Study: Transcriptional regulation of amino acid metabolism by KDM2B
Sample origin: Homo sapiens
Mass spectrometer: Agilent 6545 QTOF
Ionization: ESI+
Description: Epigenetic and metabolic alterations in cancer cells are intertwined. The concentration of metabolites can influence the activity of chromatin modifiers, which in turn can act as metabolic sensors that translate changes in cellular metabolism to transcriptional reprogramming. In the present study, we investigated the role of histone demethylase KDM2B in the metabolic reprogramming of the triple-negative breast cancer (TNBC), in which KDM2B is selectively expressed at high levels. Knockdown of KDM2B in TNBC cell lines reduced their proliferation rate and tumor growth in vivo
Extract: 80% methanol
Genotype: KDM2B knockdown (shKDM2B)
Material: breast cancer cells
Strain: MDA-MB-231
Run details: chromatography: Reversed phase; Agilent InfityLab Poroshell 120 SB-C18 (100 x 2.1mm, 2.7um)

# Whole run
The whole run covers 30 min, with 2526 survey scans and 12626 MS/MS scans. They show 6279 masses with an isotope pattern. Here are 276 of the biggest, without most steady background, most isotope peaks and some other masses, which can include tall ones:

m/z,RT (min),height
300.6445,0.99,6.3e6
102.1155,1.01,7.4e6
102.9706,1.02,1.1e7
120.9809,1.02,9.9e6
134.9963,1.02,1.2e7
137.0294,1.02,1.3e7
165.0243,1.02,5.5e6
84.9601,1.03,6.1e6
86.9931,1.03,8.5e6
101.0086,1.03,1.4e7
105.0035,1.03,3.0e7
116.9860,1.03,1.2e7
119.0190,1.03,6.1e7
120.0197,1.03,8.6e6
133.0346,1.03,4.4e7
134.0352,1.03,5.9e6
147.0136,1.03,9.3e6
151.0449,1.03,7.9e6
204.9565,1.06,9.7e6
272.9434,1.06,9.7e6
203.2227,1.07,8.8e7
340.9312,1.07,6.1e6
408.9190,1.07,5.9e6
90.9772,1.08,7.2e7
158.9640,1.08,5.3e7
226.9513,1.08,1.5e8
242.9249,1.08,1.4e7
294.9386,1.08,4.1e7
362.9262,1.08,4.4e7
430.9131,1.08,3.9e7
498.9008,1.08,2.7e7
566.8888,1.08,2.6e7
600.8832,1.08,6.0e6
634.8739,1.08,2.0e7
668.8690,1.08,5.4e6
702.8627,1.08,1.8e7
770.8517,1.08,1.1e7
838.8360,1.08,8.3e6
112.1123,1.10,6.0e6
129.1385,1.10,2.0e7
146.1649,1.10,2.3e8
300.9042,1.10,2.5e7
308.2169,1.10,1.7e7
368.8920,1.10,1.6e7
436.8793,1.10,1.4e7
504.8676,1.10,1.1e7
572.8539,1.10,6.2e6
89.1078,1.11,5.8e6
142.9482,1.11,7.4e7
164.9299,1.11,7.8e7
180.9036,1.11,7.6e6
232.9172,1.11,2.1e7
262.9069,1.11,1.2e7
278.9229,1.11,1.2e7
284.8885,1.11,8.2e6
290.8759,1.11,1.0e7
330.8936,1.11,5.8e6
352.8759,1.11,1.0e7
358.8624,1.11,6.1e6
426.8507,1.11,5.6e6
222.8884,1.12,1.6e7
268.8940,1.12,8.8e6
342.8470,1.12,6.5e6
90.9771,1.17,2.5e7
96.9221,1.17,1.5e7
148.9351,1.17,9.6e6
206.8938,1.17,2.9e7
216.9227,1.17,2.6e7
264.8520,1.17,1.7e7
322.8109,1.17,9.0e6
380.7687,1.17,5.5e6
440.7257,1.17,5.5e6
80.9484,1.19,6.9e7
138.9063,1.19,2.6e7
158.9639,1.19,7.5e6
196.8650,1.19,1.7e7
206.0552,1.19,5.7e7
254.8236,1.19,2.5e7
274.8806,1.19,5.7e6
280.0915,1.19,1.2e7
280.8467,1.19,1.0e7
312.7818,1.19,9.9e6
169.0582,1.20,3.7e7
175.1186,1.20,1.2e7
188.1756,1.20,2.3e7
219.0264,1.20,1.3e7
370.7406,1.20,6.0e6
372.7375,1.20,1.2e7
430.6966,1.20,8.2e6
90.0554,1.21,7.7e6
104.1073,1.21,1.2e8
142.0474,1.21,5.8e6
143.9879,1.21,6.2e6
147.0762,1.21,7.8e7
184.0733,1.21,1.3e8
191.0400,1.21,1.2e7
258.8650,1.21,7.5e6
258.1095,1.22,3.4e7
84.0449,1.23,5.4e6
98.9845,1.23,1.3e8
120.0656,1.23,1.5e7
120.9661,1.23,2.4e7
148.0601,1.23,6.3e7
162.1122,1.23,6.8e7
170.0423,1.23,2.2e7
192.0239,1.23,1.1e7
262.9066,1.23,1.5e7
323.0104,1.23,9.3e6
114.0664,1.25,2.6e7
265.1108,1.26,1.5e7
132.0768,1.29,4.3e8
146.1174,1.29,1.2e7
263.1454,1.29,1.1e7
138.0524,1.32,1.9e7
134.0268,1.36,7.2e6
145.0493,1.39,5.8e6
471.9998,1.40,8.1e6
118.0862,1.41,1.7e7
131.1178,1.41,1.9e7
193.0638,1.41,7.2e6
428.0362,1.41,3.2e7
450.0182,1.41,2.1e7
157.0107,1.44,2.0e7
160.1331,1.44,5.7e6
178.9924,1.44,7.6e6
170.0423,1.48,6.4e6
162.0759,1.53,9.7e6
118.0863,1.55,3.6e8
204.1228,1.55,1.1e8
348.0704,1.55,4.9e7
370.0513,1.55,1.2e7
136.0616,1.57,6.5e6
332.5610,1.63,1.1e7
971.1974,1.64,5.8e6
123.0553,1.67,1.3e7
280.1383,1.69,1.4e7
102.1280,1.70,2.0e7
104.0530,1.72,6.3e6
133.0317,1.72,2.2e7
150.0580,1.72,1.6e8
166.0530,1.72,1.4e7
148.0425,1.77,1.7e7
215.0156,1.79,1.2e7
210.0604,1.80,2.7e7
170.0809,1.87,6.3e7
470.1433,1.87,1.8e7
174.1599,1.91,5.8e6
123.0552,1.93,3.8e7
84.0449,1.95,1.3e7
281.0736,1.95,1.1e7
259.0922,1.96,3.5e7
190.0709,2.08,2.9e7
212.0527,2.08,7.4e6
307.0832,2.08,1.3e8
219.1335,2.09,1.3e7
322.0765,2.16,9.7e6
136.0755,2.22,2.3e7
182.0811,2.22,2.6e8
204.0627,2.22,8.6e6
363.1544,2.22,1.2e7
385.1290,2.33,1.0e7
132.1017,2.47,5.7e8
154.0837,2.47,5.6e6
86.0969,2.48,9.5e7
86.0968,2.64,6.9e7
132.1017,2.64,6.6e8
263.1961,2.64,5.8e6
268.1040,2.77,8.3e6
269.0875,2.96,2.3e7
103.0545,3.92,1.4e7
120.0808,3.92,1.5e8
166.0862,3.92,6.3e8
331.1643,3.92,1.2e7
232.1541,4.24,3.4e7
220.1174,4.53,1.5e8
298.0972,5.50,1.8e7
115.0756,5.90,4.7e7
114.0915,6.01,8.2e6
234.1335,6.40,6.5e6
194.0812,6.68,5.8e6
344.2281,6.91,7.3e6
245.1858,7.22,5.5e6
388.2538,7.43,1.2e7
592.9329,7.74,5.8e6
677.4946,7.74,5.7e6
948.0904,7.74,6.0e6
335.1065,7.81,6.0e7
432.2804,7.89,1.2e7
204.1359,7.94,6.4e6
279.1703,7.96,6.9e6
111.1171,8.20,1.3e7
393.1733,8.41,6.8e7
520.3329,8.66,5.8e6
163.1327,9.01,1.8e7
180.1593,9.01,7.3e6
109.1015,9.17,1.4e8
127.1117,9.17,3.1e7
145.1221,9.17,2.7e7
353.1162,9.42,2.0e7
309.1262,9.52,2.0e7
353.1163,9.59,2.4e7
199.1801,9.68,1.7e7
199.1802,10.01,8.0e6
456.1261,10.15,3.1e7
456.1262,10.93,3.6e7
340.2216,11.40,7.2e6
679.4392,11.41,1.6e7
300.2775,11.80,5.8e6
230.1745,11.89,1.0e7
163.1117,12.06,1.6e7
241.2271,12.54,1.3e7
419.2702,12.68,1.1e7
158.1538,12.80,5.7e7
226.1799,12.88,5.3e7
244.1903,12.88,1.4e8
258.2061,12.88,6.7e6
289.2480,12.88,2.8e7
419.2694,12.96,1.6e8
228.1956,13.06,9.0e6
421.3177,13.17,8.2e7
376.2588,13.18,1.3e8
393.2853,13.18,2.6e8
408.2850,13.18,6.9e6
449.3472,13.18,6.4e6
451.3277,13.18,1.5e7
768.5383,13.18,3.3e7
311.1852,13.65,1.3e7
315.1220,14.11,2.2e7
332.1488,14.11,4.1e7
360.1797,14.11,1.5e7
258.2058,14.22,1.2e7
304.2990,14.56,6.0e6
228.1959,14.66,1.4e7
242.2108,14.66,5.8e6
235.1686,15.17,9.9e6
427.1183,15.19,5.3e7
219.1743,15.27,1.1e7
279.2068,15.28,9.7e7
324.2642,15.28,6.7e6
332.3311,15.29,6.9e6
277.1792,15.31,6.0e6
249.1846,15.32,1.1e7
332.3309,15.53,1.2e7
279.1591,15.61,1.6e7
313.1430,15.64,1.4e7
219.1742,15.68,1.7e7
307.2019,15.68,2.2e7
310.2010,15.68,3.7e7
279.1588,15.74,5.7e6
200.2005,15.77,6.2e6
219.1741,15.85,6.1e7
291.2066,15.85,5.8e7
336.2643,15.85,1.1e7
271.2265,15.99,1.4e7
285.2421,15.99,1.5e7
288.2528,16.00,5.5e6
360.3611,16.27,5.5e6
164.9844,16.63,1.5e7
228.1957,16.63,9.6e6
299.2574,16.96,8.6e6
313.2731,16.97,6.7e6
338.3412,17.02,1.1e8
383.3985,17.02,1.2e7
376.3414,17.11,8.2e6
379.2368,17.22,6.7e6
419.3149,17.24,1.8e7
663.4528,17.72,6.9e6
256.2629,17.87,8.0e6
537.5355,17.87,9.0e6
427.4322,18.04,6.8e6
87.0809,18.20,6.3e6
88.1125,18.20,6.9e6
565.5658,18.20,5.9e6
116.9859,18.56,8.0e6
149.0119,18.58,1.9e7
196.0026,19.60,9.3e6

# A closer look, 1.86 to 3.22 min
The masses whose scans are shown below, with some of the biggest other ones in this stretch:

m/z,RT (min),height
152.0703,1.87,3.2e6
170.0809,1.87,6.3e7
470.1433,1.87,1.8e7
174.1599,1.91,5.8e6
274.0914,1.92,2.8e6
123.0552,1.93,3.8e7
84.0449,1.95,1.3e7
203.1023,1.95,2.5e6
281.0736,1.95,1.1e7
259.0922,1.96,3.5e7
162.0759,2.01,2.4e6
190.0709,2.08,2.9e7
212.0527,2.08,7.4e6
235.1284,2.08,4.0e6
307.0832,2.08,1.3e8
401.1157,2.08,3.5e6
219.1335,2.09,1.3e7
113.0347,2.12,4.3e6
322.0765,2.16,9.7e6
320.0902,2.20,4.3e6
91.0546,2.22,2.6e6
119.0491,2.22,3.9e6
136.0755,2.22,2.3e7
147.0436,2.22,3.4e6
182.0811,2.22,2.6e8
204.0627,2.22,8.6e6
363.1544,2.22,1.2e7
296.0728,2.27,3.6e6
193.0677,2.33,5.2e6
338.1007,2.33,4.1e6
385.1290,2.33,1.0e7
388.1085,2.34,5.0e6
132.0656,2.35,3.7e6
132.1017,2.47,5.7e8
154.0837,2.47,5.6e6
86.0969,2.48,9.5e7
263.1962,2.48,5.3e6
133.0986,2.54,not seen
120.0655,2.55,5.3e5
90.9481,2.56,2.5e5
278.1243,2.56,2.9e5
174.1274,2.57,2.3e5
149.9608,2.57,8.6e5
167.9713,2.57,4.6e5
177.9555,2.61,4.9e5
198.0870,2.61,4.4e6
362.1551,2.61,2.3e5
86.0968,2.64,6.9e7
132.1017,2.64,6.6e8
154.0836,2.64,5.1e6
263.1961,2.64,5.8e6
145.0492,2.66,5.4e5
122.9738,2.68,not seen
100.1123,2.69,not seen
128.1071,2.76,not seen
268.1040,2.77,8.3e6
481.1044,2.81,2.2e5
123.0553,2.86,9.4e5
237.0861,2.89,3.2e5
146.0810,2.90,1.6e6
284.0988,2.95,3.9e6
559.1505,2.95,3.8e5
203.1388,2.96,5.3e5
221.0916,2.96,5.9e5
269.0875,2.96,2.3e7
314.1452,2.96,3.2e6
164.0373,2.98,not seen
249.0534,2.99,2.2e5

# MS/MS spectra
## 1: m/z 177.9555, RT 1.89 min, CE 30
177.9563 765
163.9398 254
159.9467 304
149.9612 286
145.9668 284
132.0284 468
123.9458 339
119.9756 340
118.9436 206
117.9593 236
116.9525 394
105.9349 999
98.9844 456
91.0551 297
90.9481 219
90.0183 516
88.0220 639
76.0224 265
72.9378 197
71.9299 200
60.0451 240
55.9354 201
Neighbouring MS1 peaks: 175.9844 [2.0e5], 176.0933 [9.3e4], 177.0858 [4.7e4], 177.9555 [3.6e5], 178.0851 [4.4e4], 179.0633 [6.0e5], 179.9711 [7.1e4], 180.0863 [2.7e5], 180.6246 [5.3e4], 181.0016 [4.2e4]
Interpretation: Likely inorganic or metal-containing ion.

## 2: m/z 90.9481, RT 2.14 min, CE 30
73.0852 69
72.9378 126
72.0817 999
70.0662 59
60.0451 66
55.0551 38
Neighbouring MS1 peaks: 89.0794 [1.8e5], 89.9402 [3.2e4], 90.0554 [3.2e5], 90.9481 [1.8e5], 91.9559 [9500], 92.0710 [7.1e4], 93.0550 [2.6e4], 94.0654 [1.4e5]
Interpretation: Mass differences fit H2O to 72.9378.

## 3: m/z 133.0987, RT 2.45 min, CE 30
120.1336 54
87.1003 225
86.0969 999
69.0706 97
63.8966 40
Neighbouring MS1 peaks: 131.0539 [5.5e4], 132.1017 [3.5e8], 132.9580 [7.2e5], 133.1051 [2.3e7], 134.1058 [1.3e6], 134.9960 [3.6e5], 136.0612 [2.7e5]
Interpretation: By mass alone: 86.0969 C5H12N+, 69.0706 C5H9+. Possible markers: 86.0969 (leucine or isoleucine immonium).

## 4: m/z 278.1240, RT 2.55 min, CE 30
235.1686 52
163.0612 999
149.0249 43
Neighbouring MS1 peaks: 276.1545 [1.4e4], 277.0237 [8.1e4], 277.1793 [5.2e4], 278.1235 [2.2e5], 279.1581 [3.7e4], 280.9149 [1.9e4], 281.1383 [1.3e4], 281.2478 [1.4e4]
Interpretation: Formula candidates: C12H24NO2S2+, score 0.24.

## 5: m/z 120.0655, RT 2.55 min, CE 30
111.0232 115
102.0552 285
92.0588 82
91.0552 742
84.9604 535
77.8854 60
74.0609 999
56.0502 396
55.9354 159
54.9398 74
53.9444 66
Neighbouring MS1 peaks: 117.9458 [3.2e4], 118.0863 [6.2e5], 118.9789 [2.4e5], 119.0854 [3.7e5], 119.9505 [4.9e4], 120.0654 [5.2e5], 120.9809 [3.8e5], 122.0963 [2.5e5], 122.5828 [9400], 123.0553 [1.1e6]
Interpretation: Ion C4H10NO3+, likely [M+H]+ of C4H9NO3; structure open.
Chance of each structure for C4H9NO3 [M+H]+: threonine, CC(O)C(N)C(=O)O: 0.40; Homoserine, NC(CCO)C(=O)O: 0.04; something else: 0.56

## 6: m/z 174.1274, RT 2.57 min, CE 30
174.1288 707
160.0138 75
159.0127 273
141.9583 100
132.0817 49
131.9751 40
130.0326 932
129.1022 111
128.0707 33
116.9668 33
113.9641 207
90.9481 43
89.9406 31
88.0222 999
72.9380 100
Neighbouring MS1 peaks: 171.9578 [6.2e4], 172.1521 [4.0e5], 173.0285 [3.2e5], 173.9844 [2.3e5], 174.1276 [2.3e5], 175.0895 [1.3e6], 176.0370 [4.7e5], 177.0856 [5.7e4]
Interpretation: Ion formula probably C12H16N+. This spectrum alone may not be enough to confirm it. Some main peaks are unassigned, so the spectrum may be mixed. The spectrum may be mixed.

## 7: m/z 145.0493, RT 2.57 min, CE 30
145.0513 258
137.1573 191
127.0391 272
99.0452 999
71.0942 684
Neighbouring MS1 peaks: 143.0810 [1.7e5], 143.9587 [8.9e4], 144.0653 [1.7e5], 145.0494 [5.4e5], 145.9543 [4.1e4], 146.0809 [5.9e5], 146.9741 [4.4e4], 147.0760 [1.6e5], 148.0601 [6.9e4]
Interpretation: The ion is C6H9O4+. May be an in-source fragment.

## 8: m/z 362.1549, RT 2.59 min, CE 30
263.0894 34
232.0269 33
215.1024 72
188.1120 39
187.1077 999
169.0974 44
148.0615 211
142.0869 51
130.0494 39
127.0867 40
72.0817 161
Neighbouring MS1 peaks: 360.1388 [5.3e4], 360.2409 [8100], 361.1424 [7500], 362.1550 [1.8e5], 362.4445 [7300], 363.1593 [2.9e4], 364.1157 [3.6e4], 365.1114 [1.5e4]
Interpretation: [M+H]+ of C14H23N3O8; a weak lead is Asp-Val-Glu, CC(C)C(NC(=O)C(N)CC(=O)O)C(=O)NC(CCC(=O)O)C(=O)O or something close to it.
Chance of each structure for C14H23N3O8 [M+H]+: Asp-Val-Glu, CC(C)C(NC(=O)C(N)CC(=O)O)C(=O)NC(CCC(=O)O)C(=O)O: 0.42; Val-Asp-Glu, CC(C)C(N)C(=O)NC(CC(=O)O)C(=O)NC(CCC(=O)O)C(=O)O: 0.07; something else: 0.51

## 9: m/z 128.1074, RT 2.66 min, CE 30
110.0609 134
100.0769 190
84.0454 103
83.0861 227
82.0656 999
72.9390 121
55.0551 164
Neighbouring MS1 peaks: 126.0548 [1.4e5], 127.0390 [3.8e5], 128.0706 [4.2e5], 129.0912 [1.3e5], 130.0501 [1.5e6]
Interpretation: The ion is C7H14NO+.

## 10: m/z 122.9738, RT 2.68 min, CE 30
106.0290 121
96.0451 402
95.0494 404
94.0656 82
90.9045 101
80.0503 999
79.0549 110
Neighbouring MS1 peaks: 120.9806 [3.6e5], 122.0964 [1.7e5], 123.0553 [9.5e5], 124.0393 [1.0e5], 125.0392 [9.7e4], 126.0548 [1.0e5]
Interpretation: No confident match or formula.

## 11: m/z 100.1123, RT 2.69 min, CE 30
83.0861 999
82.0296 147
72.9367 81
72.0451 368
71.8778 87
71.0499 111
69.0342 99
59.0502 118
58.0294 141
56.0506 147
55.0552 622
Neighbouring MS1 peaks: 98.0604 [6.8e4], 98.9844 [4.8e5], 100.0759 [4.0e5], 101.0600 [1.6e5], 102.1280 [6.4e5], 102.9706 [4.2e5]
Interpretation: Ion C6H14N+, likely [M+H]+ of C6H13N; structure open.
Chance of each structure for C6H13N [M+H]+: Cyclohexylamine, NC1CCCCC1: 0.27; something else: 0.73

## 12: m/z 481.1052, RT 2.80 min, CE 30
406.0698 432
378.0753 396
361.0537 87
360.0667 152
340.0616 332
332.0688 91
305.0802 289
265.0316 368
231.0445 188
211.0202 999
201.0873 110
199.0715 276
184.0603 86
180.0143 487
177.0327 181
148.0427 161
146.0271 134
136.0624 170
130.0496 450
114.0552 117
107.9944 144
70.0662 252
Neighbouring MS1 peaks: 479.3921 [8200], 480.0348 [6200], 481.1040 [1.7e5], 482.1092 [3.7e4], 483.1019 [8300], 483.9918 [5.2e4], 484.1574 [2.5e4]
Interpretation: By mass alone: 136.0624 C5H6N5+, 114.0552 C5H8NO2+. Possible markers: 136.0624 (protonated adenine).

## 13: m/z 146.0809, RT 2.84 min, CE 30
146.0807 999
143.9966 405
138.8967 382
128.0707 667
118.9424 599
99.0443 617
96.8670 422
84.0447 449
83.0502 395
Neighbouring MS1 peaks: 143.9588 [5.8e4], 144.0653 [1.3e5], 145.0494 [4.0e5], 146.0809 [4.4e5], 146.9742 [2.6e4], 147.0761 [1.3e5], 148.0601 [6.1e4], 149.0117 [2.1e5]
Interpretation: The ion is C6H12NO3+.
Chance of each structure for C6H11NO3 [M+H]+: adipamic acid, NC(=O)CCCCC(=O)O: 0.12; 4-amino-5-oxohexanoic acid, CC(=O)C(N)CCC(=O)O: 0.04; 2-(aminomethyl)-5-oxopentanoic acid, NCC(CCC=O)C(=O)O: 0.03; something else: 0.81

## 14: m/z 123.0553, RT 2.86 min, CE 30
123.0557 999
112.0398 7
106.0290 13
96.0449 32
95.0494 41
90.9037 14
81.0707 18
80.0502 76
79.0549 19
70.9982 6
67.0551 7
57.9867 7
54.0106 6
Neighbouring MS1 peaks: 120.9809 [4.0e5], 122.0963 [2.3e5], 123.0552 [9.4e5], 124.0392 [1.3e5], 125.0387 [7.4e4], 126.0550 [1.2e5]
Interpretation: [M+H]+ of C6H6N2O; probably Nicotinamide, NC(=O)c1cccnc1 or a near isomer. Likely class: Pyridines and derivatives.
Chance of each structure for C6H6N2O [M+H]+: Nicotinamide, NC(=O)c1cccnc1: 0.43; Isonicotinamide, NC(=O)c1ccncc1: 0.05; something else: 0.52

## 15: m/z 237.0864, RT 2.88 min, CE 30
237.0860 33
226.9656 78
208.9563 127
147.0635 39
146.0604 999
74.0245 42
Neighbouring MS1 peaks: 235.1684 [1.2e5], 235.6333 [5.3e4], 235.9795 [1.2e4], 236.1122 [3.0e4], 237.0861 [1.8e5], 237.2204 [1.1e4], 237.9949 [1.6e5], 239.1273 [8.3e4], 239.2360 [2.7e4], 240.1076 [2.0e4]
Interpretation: The ion is C11H13N2O4+.
Chance of each structure for C11H12N2O4 [M+H]+: 3-(3-hydroxy-2-oxo-2,3-dihydro-1H-indol-3-yl)-alanine, NC(CC1(O)C(=O)Nc2ccccc21)C(=O)O: 0.34; O=C(O)C(Cc1c[nH]c2ccc(O)cc12)NO: 0.06; Formylkynurenine, NC(CC(=O)c1ccccc1NC=O)C(=O)O: 0.04; something else: 0.56

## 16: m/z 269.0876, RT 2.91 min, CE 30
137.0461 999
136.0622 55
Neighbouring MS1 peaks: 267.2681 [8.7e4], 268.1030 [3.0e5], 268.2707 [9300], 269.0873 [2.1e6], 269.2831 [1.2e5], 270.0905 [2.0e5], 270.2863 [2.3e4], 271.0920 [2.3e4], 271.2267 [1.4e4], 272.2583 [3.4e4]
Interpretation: Inosine, O=c1nc[nH]c2c1ncn2C1OC(CO)C(O)C1O; C10H12N4O5, [M+H]+. No standard was run. Likely class: Purine nucleosides.
Chance of each structure for C10H12N4O5 [M+H]+: Inosine, O=c1nc[nH]c2c1ncn2C1OC(CO)C(O)C1O: 0.91; something else: 0.09

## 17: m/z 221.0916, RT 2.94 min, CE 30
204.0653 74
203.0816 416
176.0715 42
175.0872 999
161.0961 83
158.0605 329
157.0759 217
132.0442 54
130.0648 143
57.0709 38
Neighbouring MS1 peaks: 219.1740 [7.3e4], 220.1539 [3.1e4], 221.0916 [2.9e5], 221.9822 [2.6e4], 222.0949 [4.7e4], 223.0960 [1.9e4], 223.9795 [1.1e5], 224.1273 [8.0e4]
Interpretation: Ion C11H13N2O3+, likely [M+H]+ of C11H12N2O3; structure open.
Chance of each structure for C11H12N2O3 [M+H]+: Oxindolylalanine, NC(CC1C(=O)Nc2ccccc21)C(=O)O: 0.46; O=C(O)C1CC2c3ccccc3NOC2N1: 0.04; 2-(3-amino-2-oxo-3,4-dihydro-1H-quinolin-4-yl)acetic acid, NC1C(=O)Nc2ccccc2C1CC(=O)O: 0.04; O=C(O)C1CC2(O)c3ccccc3NC2N1: 0.03; something else: 0.43

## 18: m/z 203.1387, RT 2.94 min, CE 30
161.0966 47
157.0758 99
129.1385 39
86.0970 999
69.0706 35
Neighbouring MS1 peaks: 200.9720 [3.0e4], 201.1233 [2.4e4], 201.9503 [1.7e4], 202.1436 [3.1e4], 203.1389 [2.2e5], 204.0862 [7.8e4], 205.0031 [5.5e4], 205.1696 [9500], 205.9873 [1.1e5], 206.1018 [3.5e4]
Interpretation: Ion C9H19N2O3+, likely [M+H]+ of C9H18N2O3; structure open.
Chance of each structure for C9H18N2O3 [M+H]+: Ala-Ile, CCC(C)C(NC(=O)C(C)N)C(=O)O: 0.23; Ala-Leu, CC(C)CC(NC(=O)C(C)N)C(=O)O: 0.04; something else: 0.73

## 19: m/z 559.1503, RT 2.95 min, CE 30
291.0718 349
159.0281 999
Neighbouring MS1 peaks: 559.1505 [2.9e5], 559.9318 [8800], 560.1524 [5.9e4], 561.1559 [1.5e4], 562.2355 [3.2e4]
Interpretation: Appears at about the same time as scan 16, and together they fit one molecule, C10H12N4O5, as [M+H]+ there and [2M+Na]+ here. That would make the ion C20H24N8NaO10+.

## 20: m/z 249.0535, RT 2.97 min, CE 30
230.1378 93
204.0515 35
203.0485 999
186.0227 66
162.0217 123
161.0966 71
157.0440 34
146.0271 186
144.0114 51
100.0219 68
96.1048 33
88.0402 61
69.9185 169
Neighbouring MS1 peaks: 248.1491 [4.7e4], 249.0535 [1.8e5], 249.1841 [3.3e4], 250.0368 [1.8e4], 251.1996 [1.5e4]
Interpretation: Ion C8H13N2O5S+, likely [M+H]+ of C8H12N2O5S; structure open. Likely class: Carboxylic acids and derivatives.
Chance of each structure for C8H12N2O5S [M+H]+: CC1(C(=O)O)NC(C(=O)NCC(=O)O)CS1 (in silico): 0.17; O=C(O)CNC(=O)C1CSCC(C(=O)O)N1 (in silico): 0.03; something else: 0.80

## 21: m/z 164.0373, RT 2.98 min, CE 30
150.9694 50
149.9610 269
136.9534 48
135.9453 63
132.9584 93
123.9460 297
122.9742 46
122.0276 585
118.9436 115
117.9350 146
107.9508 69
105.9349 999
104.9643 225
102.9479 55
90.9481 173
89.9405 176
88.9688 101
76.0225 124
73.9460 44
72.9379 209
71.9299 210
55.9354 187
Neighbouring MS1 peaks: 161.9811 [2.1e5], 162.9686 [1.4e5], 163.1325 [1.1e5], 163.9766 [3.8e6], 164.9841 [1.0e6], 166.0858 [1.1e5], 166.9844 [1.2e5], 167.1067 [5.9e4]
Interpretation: Ion C5H10NO3S+, likely [M+H]+ of C5H9NO3S; structure open. Some main peaks are unassigned, so the spectrum may be mixed.

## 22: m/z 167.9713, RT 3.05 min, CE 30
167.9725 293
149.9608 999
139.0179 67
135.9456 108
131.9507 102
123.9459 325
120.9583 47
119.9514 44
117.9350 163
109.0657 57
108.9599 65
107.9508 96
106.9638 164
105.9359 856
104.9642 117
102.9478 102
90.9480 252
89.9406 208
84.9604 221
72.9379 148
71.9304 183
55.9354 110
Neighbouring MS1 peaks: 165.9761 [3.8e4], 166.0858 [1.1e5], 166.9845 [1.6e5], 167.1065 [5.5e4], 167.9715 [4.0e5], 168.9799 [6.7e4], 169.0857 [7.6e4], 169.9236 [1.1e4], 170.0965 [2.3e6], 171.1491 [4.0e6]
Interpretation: Likely inorganic or metal-containing ion.

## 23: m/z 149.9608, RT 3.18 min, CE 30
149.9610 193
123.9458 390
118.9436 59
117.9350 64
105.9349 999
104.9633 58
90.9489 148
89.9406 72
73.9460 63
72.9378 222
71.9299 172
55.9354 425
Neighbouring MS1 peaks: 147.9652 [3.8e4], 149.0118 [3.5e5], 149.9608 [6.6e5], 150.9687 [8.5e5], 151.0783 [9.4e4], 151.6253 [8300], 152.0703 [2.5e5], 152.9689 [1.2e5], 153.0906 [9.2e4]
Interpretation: Likely inorganic or metal-containing ion.

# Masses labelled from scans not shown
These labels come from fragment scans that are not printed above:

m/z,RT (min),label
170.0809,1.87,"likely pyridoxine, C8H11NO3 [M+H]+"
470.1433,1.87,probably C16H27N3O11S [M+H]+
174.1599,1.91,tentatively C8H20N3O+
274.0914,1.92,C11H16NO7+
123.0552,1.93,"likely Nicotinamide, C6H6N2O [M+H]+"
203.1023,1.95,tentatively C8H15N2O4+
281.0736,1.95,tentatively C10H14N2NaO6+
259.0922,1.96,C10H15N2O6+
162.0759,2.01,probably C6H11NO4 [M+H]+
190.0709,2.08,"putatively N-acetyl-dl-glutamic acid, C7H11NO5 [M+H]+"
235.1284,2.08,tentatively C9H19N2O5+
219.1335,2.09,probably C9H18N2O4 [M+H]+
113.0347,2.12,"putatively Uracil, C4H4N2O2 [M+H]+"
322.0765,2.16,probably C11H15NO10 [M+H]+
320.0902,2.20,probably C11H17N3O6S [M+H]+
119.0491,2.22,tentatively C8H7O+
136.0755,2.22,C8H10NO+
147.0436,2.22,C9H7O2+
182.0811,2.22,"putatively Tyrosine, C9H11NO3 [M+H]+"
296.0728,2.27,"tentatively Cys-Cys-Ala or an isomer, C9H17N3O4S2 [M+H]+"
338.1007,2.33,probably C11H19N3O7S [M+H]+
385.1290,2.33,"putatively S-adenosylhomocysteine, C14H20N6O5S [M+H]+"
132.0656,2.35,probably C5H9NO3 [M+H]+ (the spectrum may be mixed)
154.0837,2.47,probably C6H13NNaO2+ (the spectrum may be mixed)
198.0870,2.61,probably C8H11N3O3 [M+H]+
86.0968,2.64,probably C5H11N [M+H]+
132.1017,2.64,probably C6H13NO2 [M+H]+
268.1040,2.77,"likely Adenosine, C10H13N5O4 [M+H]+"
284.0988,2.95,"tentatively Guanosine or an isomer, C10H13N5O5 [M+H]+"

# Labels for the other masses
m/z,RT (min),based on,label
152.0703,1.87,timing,probably [M+H-H2O]+ of the molecule that gives 170.0809 (likely pyridoxine)
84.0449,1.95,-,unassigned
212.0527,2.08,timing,probably [M+Na]+ of the molecule that gives 190.0709 (putatively N-acetyl-dl-glutamic acid)
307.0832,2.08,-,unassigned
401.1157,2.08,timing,probably [2M+Na]+ of the molecule that gives 190.0709 (putatively N-acetyl-dl-glutamic acid)
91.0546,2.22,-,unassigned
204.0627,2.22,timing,probably [M+Na]+ of the molecule that gives 182.0811 (putatively Tyrosine)
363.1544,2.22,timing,probably [2M+H]+ of the molecule that gives 182.0811 (putatively Tyrosine)
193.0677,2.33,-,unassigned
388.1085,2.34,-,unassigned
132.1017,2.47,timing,probably [M+H]+ of the molecule that gives 154.0837 (C6H13NO2)
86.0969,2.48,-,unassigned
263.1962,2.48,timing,probably [2M+H]+ of the molecule that gives 154.0837 (C6H13NO2)
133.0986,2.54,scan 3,unassigned
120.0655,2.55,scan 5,probably C4H9NO3 [M+H]+
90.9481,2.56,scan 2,unassigned
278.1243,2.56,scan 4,unassigned
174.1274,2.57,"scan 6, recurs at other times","tentatively C12H16N+ (the spectrum may be mixed) (perhaps background, or a peak's tail)"
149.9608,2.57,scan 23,probably an inorganic or metal-containing ion
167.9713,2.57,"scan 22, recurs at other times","probably an inorganic or metal-containing ion (perhaps background, or a peak's tail)"
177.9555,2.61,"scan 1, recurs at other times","probably an inorganic or metal-containing ion (perhaps background, or a peak's tail)"
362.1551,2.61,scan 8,"tentatively Asp-Val-Glu or an isomer, C14H23N3O8 [M+H]+"
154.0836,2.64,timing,probably [M+Na]+ of the molecule that gives 132.1017 (C6H13NO2)
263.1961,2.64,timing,probably [2M+H]+ of the molecule that gives 132.1017 (C6H13NO2)
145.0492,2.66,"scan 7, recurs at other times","C6H9O4+ (perhaps background, or a peak's tail)"
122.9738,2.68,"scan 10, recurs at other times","unassigned (perhaps background, or a peak's tail)"
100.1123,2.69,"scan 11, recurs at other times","probably C6H13N [M+H]+ (not in the survey scan, so doubtful) (perhaps background, or a peak's tail)"
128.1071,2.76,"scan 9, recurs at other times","C7H14NO+ (not in the survey scan, so doubtful) (perhaps background, or a peak's tail)"
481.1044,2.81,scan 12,unassigned
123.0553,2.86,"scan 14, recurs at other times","likely Nicotinamide or an isomer, C6H6N2O [M+H]+ (perhaps background, or a peak's tail)"
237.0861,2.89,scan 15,C11H13N2O4+
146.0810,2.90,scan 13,C6H12NO3+
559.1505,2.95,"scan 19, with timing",probably [2M+Na]+ of the molecule that gives 269.0875 (Inosine)
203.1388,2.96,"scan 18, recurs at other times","probably C9H18N2O3 [M+H]+ (perhaps background, or a peak's tail)"
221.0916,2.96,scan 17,probably C11H12N2O3 [M+H]+
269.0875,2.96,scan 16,"Inosine, C10H12N4O5 [M+H]+"
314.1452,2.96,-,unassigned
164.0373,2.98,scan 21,"probably C5H9NO3S [M+H]+ (the spectrum may be mixed) (not in the survey scan, so doubtful)"
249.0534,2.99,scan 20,probably C8H12N2O5S [M+H]+

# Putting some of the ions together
- At 1.87 min, 2 masses probably come from one molecule, likely pyridoxine (C8H11NO3): 170.0809 [M+H]+ and 152.0703 [M+H-H2O]+.
- At 2.08 min, 3 masses probably come from one molecule, putatively N-acetyl-dl-glutamic acid (C7H11NO5): 190.0709 [M+H]+, 212.0527 [M+Na]+ and 401.1157 [2M+Na]+.
- At 2.22 min, 3 masses probably come from one molecule, putatively Tyrosine (C9H11NO3): 182.0811 [M+H]+, 204.0627 [M+Na]+ and 363.1544 [2M+H]+.
- At 2.47 min, 3 masses probably come from one molecule, C6H13NO2: 154.0837 [M+Na]+, 132.1017 [M+H]+ and 263.1962 [2M+H]+.
- At 2.64 min, 3 masses probably come from one molecule, C6H13NO2: 132.1017 [M+H]+, 154.0836 [M+Na]+ and 263.1961 [2M+H]+.
- At 2.96 min, 2 masses probably come from one molecule, Inosine (C10H12N4O5): 269.0875 [M+H]+ and 559.1505 [2M+Na]+.